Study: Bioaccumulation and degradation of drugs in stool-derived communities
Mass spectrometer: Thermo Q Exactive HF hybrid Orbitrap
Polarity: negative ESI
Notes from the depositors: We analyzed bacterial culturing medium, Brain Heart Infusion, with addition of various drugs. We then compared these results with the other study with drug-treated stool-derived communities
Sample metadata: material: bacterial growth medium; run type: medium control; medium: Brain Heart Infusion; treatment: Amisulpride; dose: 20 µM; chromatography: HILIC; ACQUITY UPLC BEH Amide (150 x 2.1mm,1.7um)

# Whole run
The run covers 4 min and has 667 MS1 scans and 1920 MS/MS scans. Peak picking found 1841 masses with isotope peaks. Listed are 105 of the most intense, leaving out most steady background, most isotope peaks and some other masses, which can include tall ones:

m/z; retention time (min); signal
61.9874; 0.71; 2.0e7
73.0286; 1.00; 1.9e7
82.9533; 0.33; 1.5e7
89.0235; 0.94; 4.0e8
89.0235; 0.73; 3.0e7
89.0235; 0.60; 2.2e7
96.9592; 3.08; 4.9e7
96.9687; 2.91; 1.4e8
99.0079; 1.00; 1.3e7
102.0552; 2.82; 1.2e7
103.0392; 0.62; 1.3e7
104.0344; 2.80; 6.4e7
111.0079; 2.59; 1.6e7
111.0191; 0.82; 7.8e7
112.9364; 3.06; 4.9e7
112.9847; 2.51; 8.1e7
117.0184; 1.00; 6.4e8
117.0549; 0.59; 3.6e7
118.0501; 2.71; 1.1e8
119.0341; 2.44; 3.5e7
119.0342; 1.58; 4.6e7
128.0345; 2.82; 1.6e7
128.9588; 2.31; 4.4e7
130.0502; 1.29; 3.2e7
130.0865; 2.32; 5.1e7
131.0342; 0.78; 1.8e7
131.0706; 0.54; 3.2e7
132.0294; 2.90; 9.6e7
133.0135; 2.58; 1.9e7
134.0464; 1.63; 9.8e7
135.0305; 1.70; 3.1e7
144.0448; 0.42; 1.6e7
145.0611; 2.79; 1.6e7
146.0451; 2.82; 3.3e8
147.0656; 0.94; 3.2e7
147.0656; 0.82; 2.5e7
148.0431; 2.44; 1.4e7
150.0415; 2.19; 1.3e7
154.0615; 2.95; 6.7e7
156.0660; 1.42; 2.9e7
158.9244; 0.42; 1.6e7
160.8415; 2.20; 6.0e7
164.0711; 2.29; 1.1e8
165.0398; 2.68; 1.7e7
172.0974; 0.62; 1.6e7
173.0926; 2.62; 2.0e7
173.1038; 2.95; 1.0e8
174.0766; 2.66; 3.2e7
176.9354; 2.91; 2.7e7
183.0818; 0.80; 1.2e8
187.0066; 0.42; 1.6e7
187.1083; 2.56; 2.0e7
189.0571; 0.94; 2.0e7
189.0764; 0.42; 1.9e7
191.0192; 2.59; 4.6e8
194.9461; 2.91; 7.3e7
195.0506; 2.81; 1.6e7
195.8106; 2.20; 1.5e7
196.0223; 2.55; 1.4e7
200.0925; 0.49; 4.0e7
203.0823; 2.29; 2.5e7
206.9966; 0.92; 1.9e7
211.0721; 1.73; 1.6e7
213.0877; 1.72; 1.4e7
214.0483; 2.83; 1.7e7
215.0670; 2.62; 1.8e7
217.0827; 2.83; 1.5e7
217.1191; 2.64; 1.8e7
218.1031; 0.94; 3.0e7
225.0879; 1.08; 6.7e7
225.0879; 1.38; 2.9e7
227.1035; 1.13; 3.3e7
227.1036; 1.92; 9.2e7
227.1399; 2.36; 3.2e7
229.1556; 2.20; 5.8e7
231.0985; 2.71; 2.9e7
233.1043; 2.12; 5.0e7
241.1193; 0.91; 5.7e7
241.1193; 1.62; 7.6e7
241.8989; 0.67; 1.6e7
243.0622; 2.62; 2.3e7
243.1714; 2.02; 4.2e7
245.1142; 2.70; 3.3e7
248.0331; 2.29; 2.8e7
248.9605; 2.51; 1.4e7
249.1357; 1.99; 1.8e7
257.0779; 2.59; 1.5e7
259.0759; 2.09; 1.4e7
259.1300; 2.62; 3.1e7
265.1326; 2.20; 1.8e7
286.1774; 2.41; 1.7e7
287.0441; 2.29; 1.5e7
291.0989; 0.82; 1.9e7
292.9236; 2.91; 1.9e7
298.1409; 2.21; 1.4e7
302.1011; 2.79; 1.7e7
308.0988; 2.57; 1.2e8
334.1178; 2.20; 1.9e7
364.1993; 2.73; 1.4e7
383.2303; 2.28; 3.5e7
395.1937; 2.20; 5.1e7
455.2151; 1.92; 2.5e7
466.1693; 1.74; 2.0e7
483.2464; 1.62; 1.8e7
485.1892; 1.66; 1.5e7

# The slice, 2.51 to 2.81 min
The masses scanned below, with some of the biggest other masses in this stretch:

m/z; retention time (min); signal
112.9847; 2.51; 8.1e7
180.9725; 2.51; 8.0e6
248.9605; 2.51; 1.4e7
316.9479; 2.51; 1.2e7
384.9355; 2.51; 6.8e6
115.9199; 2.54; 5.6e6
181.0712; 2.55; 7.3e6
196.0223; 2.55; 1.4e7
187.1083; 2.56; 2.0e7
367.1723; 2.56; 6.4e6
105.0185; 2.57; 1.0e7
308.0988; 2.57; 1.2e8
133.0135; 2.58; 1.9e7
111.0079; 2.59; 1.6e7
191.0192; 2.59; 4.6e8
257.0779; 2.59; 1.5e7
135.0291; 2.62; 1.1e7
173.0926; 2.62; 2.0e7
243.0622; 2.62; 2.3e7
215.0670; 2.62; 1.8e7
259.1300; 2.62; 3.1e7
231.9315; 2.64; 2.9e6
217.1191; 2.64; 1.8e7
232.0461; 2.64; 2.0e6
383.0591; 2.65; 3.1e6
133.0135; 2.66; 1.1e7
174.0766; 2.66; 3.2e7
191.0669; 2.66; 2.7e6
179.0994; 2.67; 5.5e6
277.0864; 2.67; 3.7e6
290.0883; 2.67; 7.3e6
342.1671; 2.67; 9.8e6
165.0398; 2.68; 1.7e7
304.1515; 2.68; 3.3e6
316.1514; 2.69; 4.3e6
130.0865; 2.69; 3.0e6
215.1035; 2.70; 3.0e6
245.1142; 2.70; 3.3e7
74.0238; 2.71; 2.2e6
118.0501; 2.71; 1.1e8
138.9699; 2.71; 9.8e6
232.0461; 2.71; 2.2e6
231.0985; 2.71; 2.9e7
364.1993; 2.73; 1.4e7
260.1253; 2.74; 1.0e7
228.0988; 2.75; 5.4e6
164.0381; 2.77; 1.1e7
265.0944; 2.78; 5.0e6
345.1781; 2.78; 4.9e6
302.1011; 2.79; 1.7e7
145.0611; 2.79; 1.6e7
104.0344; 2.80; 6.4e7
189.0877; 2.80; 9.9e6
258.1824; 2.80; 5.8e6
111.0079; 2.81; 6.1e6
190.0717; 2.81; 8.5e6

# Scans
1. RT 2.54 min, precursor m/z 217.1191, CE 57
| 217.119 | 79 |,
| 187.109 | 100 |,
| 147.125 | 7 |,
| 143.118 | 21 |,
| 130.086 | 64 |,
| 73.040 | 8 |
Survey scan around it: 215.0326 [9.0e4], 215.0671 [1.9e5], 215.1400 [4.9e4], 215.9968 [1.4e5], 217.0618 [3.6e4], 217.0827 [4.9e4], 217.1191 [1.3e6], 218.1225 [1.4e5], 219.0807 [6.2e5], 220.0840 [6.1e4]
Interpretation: [M-H]- of C9H18N2O4; probably Serylleucine, CC(C)CC(NC(=O)C(N)CO)C(=O)O or a near isomer.
Structure candidates for C9H18N2O4 [M-H]-, most likely first: Serylleucine, CC(C)CC(NC(=O)C(N)CO)C(=O)O, p=39% | Ser-Ile, CCC(C)C(NC(=O)C(N)CO)C(=O)O, p=12% | none of these, p=49%
Assigned peaks: m/z 217.119 C9H17N2O4- (precursor) | m/z 187.109 C8H15N2O3- (CH2O lost) | m/z 143.118 C7H15N2O- (C2H2O3 lost) | m/z 130.086 C6H12NO2- (C3H5NO2 lost) | m/z 73.040 C2H5N2O- (C7H12O3 lost)

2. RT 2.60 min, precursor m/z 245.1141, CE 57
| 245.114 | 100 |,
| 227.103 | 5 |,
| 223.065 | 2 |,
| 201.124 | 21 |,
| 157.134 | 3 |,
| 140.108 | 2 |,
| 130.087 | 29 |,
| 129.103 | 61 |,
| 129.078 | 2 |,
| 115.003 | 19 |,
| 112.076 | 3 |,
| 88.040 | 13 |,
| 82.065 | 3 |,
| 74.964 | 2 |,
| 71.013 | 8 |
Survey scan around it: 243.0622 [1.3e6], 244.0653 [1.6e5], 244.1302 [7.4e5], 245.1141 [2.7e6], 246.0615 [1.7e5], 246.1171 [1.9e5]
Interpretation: The ion is C10H17N2O5-.
Assigned peaks: m/z 245.114 C10H17N2O5- (precursor) | m/z 227.103 C10H15N2O4- (H2O lost) | m/z 201.124 C9H17N2O3- (CO2 lost) | m/z 157.134 C8H17N2O- (C2O4 lost) | m/z 130.087 C6H12NO2- (C4H5NO3 lost) | m/z 129.103 C6H13N2O- (C4H4O4 lost) | m/z 115.003 C4H3O4- (C6H14N2O lost) | m/z 112.076 C6H10NO- (C4H7NO4 lost) | m/z 88.040 C3H6NO2- (C7H11NO3 lost) | m/z 82.065 C5H8N- (C5H9NO5 lost) | m/z 71.013 C3H3O2- (C7H14N2O3 lost)

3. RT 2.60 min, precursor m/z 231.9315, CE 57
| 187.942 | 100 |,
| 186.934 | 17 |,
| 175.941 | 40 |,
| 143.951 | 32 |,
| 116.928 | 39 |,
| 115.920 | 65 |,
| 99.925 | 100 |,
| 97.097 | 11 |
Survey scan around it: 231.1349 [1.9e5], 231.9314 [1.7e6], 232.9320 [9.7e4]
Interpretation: Likely inorganic or metal-containing ion.

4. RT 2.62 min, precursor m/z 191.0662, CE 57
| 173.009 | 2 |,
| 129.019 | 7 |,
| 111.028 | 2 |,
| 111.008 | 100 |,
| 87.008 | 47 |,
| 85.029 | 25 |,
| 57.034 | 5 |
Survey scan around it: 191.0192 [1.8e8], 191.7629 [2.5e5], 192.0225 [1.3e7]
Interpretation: Tentative composition C6H11N2O5-. The spectrum may be mixed.
Assigned peaks: m/z 129.019 C5H5O4- (CH6N2O lost) | m/z 111.008 C5H3O3- | m/z 87.008 C3H3O3- (C3H8N2O2 lost) | m/z 85.029 C4H5O2- (C2H6N2O3 lost) | m/z 57.034 C3H5O- (C3H6N2O4 lost)

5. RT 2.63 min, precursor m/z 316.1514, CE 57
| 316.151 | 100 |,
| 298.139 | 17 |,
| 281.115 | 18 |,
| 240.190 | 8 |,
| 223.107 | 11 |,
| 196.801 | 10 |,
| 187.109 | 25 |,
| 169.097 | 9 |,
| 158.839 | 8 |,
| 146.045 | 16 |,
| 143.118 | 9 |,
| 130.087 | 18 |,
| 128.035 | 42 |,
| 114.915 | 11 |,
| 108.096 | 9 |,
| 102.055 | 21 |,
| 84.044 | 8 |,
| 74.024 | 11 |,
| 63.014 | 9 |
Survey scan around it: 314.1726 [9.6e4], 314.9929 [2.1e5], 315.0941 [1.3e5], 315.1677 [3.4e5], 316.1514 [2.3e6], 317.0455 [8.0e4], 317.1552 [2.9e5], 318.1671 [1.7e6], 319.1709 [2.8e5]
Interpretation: Ion C13H22N3O6-, likely [M-H]- of C13H23N3O6; structure open.
Structure candidates for C13H23N3O6 [M-H]-, most likely first: Leu-Gly-Glu, CC(C)CC(N)C(=O)NCC(=O)NC(CCC(=O)O)C(=O)O, p=4% | Gly-Ile-Glu, CCC(C)C(NC(=O)CN)C(=O)NC(CCC(=O)O)C(=O)O, p=4% | Gly-Leu-Glu, CC(C)CC(NC(=O)CN)C(=O)NC(CCC(=O)O)C(=O)O, p=3% | none of these, p=89%
Assigned peaks: m/z 316.151 C13H22N3O6- (precursor) | m/z 298.139 C13H20N3O5- (H2O lost) | m/z 281.115 C13H17N2O5- (H2O + NH3 lost) | m/z 223.107 C11H15N2O3- (C2H7NO3 lost) | m/z 187.109 C8H15N2O3- (C5H7NO3 lost) | m/z 169.097 C8H13N2O2- (C5H9NO4 lost) | m/z 146.045 C5H8NO4- (C8H14N2O2 lost) | m/z 143.118 C7H15N2O- (C6H7NO5 lost) | m/z 130.087 C6H12NO2- (C7H10N2O4 lost) | m/z 128.035 C5H6NO3- (C8H16N2O3 lost) | m/z 102.055 C4H8NO2- | m/z 84.044 C4H6NO- | m/z 74.024 C2H4NO2-

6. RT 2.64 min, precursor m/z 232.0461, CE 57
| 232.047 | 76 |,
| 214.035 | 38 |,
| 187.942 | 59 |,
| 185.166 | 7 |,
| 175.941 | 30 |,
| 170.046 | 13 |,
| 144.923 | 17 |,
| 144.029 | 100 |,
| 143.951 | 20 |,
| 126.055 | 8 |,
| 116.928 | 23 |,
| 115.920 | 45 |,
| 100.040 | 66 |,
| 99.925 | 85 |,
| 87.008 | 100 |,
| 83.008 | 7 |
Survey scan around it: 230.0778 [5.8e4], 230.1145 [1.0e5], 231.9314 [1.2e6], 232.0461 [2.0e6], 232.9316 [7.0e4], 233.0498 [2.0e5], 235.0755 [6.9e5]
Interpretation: Ion C8H10NO7-, likely [M-H]- of C8H11NO7; structure open.
Assigned peaks: m/z 232.047 C8H10NO7- (precursor) | m/z 214.035 C8H8NO6- (H2O lost) | m/z 170.046 C7H8NO4- (CH2O3 lost) | m/z 144.029 C5H6NO4- (C3H4O3 lost) | m/z 126.055 C6H8NO2- (C2H2O5 lost) | m/z 100.040 C4H6NO2- (C4H4O5 lost) | m/z 87.008 C3H3O3- (C5H7NO4 lost)

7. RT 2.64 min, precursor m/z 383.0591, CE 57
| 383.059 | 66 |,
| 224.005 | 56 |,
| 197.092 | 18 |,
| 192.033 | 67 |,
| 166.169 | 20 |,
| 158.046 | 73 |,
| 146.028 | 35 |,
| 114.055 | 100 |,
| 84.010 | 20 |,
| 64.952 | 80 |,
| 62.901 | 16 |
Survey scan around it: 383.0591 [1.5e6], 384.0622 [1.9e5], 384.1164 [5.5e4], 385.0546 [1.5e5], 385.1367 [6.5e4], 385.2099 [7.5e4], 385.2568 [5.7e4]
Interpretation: Tentative composition C12H19N2O8S2-.
Assigned peaks: m/z 383.059 C12H19N2O8S2- (precursor) | m/z 224.005 C6H10NO4S2- (C6H9NO4 lost) | m/z 197.092 C9H13N2O3- (C3H6O5S2 lost) | m/z 192.033 C6H10NO4S- (C6H9NO4S lost) | m/z 158.046 C6H8NO4- | m/z 146.028 C5H8NO2S- | m/z 114.055 C5H8NO2- | m/z 64.952 HS2-

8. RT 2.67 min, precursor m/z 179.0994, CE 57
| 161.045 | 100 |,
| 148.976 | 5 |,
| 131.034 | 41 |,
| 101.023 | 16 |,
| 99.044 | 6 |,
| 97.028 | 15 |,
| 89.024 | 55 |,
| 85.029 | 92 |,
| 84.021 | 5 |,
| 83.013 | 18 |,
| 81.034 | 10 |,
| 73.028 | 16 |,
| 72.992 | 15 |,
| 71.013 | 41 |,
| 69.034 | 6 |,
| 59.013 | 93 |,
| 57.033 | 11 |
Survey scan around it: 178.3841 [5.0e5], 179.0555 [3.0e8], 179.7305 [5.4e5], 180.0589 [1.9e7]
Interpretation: No annotation. The spectrum may be mixed.

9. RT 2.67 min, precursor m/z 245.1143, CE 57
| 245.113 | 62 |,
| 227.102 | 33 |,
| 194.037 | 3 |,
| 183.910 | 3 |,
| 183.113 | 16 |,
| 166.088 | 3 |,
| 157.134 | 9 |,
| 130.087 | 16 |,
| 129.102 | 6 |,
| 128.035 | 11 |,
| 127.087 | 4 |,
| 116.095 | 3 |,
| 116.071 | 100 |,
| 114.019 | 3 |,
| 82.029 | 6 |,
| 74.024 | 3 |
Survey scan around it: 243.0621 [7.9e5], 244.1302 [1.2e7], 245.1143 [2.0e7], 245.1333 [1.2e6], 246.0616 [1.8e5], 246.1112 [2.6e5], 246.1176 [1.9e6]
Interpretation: Tentatively Val-Glu, CC(C)C(N)C(=O)NC(CCC(=O)O)C(=O)O or a related isomer (C10H18N2O5, [M-H]-).
Assigned peaks: m/z 245.113 C10H17N2O5- (precursor) | m/z 227.102 C10H15N2O4- (H2O lost) | m/z 183.113 C9H15N2O2- (CH2O3 lost) | m/z 157.134 C8H17N2O- (C2O4 lost) | m/z 130.087 C6H12NO2- (C4H5NO3 lost) | m/z 129.102 C6H13N2O- (C4H4O4 lost) | m/z 128.035 C5H6NO3- (C5H11NO2 lost) | m/z 116.071 C5H10NO2- (C5H7NO3 lost) | m/z 82.029 C4H4NO- (C6H13NO4 lost)

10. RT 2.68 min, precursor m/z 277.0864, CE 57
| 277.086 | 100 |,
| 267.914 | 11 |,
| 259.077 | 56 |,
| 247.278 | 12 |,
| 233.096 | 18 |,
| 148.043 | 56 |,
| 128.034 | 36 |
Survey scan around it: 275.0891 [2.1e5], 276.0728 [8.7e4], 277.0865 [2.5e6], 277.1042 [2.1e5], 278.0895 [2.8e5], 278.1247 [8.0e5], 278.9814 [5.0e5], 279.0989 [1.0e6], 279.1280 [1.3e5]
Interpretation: Ion C10H17N2O5S-, likely [M-H]- of C10H18N2O5S; structure open.
Structure candidates for C10H18N2O5S [M-H]-, most likely first: Met-Glu, CSCCC(N)C(=O)NC(CCC(=O)O)C(=O)O, p=39% | Glu-Met, CSCCC(NC(=O)C(N)CCC(=O)O)C(=O)O, p=6% | gamma-Glutamylmethionine, CSCCC(NC(=O)CCC(N)C(=O)O)C(=O)O, p=4% | none of these, p=51%
Assigned peaks: m/z 277.086 C10H17N2O5S- (precursor) | m/z 233.096 C9H17N2O3S- (CO2 lost) | m/z 148.043 C5H10NO2S- (C5H7NO3 lost) | m/z 128.034 C5H6NO3- (C5H11NO2S lost)

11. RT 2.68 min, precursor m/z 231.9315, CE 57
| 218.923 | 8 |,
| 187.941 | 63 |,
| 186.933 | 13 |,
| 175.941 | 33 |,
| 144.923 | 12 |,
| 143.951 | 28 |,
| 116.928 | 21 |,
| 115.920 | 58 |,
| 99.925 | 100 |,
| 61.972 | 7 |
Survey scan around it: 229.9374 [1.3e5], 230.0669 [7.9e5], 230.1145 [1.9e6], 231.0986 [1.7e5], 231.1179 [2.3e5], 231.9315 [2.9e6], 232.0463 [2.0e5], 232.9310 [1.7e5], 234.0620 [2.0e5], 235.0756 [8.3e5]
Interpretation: Likely inorganic or metal-containing ion.

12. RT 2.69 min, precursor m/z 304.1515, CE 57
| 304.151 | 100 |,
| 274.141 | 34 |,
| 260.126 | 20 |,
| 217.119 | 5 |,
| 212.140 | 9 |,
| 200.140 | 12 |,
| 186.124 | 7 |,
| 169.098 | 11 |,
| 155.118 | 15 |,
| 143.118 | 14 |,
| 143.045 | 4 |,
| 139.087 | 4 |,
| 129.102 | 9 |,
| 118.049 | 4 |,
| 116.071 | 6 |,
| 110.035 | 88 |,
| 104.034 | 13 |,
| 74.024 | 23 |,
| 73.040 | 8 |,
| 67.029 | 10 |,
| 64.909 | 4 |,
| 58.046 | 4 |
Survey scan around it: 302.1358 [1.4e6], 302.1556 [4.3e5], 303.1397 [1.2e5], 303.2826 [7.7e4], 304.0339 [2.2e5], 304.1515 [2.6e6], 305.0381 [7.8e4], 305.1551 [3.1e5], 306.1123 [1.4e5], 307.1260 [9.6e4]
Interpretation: Tentative composition C12H22N3O6-.
Assigned peaks: m/z 304.151 C12H22N3O6- (precursor) | m/z 274.141 C11H20N3O5- (CH2O lost) | m/z 260.126 C10H18N3O5- (C2H4O lost) | m/z 217.119 C9H17N2O4- (C3H5NO2 lost) | m/z 212.140 C10H18N3O2- (C2H4O4 lost) | m/z 186.124 C8H16N3O2- (C4H6O4 lost) | m/z 169.098 C8H13N2O2- (C4H9NO4 lost) | m/z 155.118 C8H15N2O- (C4H7NO5 lost) | m/z 143.118 C7H15N2O- (C5H7NO5 lost) | m/z 143.045 C5H7N2O3- (C7H15NO3 lost) | m/z 139.087 C7H11N2O- (C5H11NO5 lost) | m/z 129.102 C6H13N2O- (C6H9NO5 lost) | m/z 118.049 C4H8NO3- (C8H14N2O3 lost) | m/z 116.071 C5H10NO2- (C7H12N2O4 lost) | m/z 110.035 C4H4N3O- (C8H18O5 lost) | m/z 104.034 C3H6NO3- | m/z 74.024 C2H4NO2- | m/z 73.040 C2H5N2O- | m/z 67.029 C3H3N2-

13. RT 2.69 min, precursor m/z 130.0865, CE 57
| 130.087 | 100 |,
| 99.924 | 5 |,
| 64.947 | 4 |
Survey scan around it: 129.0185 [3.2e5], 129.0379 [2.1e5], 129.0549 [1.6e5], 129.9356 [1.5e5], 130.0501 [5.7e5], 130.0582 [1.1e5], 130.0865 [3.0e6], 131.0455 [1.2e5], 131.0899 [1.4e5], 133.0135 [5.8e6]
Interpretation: Tentative composition C6H12NO2-. This scan alone may not settle the call.

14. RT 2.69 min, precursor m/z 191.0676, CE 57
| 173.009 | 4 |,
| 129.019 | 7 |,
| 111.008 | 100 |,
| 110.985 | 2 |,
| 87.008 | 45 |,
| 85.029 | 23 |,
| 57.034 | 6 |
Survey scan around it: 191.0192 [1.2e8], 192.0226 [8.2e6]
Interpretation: Tentative composition C6H11N2O5-. The spectrum may be mixed.
Assigned peaks: m/z 129.019 C5H5O4- (CH6N2O lost) | m/z 111.008 C5H3O3- | m/z 87.008 C3H3O3- (C3H8N2O2 lost) | m/z 85.029 C4H5O2- (C2H6N2O3 lost) | m/z 57.034 C3H5O- (C3H6N2O4 lost)

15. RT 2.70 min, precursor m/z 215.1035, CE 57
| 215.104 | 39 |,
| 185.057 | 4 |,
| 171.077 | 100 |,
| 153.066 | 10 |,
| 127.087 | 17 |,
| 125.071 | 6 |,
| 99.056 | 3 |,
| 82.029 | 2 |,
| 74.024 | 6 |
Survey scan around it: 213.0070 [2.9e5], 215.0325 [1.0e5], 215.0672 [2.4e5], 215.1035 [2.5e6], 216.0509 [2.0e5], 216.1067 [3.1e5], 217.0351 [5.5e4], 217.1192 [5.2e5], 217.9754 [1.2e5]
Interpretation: [M-H]- of C9H16N2O4; probably prolylthreonine, CC(O)C(NC(=O)C1CCCN1)C(=O)O or a near isomer.
Assigned peaks: m/z 215.104 C9H15N2O4- (precursor) | m/z 171.077 C7H11N2O3- (C2H4O lost) | m/z 153.066 C7H9N2O2- (C2H6O2 lost) | m/z 127.087 C6H11N2O- (C3H4O3 lost) | m/z 125.071 C6H9N2O- (C3H6O3 lost) | m/z 74.024 C2H4NO2- (C7H11NO2 lost)

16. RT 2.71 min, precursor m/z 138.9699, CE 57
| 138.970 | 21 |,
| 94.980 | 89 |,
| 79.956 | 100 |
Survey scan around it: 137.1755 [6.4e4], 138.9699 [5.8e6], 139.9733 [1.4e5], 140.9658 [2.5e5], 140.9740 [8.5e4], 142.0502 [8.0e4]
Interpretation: [M-H]- of C2H4O5S, probably Sulfoacetic acid, O=C(O)CS(=O)(=O)O.
Structure candidates for C2H4O5S [M-H]-, most likely first: Sulfoacetic acid, O=C(O)CS(=O)(=O)O, p=80% | none of these, p=20%
Assigned peaks: m/z 138.970 C2H3O5S- (precursor) | m/z 94.980 CH3O3S- (CO2 lost)

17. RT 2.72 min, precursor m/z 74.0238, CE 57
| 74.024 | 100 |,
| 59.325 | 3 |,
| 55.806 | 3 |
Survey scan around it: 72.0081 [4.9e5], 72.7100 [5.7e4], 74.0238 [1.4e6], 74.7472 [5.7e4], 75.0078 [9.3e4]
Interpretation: Elutes with scan 5, whose fragments include this mass, so it may be a piece formed before the scan. From this scan alone: The ion is C2H4NO2-. Possibly formed in the source.

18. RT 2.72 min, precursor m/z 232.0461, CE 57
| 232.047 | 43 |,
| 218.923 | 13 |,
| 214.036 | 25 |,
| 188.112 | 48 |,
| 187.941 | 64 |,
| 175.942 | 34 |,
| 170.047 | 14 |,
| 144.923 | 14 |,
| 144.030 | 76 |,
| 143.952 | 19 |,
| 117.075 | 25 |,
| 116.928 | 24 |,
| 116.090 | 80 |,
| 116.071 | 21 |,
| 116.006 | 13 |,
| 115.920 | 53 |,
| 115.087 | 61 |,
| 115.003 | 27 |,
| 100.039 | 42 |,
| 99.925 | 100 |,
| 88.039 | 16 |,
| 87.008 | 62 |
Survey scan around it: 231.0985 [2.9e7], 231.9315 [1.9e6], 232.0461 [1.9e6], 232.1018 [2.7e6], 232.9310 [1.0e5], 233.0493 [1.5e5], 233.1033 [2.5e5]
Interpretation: The ion is C8H10NO7-. Much of the strong signal is not assigned to this ion. The spectrum may be mixed.

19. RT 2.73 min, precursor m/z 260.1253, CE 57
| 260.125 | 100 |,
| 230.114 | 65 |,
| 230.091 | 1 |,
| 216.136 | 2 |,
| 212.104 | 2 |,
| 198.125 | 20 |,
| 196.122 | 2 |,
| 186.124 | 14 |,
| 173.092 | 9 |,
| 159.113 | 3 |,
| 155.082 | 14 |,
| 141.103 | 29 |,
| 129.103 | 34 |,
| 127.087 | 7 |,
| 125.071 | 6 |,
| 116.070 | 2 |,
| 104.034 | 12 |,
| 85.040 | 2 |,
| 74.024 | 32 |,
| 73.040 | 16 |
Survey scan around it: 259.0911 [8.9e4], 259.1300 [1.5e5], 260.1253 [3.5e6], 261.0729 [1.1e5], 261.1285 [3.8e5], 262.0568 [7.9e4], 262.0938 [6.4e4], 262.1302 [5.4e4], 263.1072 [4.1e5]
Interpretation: Precursor loses CH2O to 230.114, C2H2O3 to 186.124. Formula candidates: C10H18N3O5-, score 0.87. Top candidate: [M-H]- of C10H19N3O5. Assuming C10H18N3O5-: assigned ions: 230.114 C9H16N3O4-, 198.125 C9H16N3O2-, 186.124 C8H16N3O2-, 173.092 C7H13N2O3-, 159.113 C7H15N2O2-, 155.082 C7H11N2O2-, 141.103 C7H13N2O-, 129.103 C6H13N2O-, 127.087 C6H11N2O-, 125.071 C6H9N2O-, 104.034 C3H6NO3-, 74.024 C2H4NO2-, 73.040 C2H5N2O-.

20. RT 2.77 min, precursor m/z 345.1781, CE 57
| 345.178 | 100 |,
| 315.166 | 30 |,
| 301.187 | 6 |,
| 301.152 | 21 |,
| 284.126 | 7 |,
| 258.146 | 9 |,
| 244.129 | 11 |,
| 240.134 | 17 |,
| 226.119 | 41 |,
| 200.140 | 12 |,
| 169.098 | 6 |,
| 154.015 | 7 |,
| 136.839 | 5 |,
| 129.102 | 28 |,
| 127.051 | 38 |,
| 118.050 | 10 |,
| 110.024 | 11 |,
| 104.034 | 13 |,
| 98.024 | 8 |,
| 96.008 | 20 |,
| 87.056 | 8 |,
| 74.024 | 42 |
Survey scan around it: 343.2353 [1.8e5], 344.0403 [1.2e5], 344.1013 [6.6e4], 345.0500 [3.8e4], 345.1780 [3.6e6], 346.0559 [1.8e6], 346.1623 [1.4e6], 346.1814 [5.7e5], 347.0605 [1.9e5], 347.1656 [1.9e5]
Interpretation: Probably not a sample metabolite as such: magnesium adduct ion, MgC18H27NO4-.

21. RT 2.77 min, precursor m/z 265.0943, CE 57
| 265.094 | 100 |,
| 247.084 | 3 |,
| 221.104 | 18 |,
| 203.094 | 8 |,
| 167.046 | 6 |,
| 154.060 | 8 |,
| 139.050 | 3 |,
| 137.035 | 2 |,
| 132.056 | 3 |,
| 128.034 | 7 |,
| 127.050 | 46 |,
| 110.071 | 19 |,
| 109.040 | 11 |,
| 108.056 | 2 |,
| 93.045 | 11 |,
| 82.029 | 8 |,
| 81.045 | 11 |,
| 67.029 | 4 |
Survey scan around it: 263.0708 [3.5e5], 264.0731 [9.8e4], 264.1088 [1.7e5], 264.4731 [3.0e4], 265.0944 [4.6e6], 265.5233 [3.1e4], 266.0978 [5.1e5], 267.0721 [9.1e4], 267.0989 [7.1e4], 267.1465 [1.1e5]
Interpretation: [M-H]- of C11H14N4O4; probably O=C1CCC(C(=O)NC(Cc2cnc[nH]2)C(=O)O)N1 or a near isomer.
Assigned peaks: m/z 265.094 C11H13N4O4- (precursor) | m/z 247.084 C11H11N4O3- (H2O lost) | m/z 221.104 C10H13N4O2- (CO2 lost) | m/z 203.094 C10H11N4O- (CH2O3 lost) | m/z 167.046 C7H7N2O3- (C4H6N2O lost) | m/z 154.060 C6H8N3O2- (C5H5NO2 lost) | m/z 139.050 C6H7N2O2- (C5H6N2O2 lost) | m/z 137.035 C6H5N2O2- (C5H8N2O2 lost) | m/z 132.056 C7H6N3- (C4H7NO4 lost) | m/z 128.034 C5H6NO3- (C6H7N3O lost) | m/z 127.050 C5H7N2O2- (C6H6N2O2 lost) | m/z 110.071 C5H8N3- (C6H5NO4 lost) | m/z 109.040 C5H5N2O- (C6H8N2O3 lost) | m/z 93.045 C5H5N2- (C6H8N2O4 lost) | m/z 82.029 C4H4NO- (C7H9N3O3 lost) | m/z 81.045 C4H5N2- (C7H8N2O4 lost) | m/z 67.029 C3H3N2- (C8H10N2O4 lost)

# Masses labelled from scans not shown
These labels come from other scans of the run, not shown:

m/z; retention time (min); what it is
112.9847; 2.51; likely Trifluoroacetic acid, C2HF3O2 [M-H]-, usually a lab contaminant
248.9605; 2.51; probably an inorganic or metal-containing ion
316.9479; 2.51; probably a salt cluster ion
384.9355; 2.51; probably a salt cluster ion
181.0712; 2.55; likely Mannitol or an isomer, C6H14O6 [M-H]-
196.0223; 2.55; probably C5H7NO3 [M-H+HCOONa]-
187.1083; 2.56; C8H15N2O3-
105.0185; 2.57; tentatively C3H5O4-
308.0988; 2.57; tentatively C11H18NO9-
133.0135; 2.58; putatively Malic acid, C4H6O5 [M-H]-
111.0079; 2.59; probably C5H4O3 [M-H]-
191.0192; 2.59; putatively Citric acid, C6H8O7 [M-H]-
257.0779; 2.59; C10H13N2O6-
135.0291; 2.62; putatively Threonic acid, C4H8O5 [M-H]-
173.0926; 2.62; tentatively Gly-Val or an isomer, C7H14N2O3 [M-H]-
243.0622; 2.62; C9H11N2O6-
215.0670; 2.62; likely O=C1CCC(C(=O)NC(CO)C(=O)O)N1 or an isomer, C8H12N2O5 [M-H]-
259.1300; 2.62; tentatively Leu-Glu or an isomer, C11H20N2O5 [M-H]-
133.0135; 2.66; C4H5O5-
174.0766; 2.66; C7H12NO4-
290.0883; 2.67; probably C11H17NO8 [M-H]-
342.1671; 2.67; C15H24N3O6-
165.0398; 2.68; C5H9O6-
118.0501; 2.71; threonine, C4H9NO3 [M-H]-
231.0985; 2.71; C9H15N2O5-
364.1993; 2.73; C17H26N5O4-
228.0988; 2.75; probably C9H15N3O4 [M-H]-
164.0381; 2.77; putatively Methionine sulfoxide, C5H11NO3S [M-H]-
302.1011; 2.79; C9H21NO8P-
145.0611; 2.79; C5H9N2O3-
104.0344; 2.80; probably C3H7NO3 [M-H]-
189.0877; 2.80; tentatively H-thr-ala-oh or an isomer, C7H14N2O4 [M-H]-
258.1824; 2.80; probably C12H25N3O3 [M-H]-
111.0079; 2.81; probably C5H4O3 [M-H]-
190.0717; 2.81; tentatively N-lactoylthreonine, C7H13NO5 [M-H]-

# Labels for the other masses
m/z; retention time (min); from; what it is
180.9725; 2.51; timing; probably [M-H+HCOONa]- of the molecule that gives 112.9847 (likely Trifluoroacetic acid), usually a lab contaminant
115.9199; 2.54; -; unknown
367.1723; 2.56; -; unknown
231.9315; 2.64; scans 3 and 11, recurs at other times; probably an inorganic or metal-containing ion (perhaps background, or a peak's tail)
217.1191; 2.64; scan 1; likely Serylleucine or an isomer, C9H18N2O4 [M-H]-
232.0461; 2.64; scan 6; probably C8H11NO7 [M-H]-
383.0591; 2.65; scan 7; tentatively C12H19N2O8S2-
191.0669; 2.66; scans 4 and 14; tentatively C6H11N2O5- (the spectrum may be mixed)
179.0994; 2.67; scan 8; unknown
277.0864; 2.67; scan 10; probably C10H18N2O5S [M-H]-
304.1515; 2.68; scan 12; tentatively C12H22N3O6-
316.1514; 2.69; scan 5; probably C13H23N3O6 [M-H]-
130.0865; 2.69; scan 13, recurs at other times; tentatively C6H12NO2- (perhaps background, or a peak's tail)
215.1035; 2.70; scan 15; likely prolylthreonine or an isomer, C9H16N2O4 [M-H]-
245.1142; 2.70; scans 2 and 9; tentatively Val-Glu or an isomer, C10H18N2O5 [M-H]-
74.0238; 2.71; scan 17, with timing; C2H4NO2-, probably an in-source fragment of the molecule that gives 316.1514 (C13H23N3O6)
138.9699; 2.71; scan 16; likely Sulfoacetic acid, C2H4O5S [M-H]-
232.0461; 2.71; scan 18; probably C8H10NO7- (the spectrum may be mixed)
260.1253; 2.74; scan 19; unknown
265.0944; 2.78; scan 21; likely O=C1CCC(C(=O)NC(Cc2cnc[nH]2)C(=O)O)N1 or an isomer, C11H14N4O4 [M-H]-
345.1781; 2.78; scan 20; probably a magnesium adduct ion

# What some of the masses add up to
- At 2.51 min, 2 masses probably come from one molecule, likely Trifluoroacetic acid (C2HF3O2), usually a lab contaminant: 112.9847 [M-H]- and 180.9725 [M-H+HCOONa]-.
- At 2.69 min, 2 masses probably come from one molecule, C13H23N3O6: 316.1514 [M-H]- and 74.0238 fragment.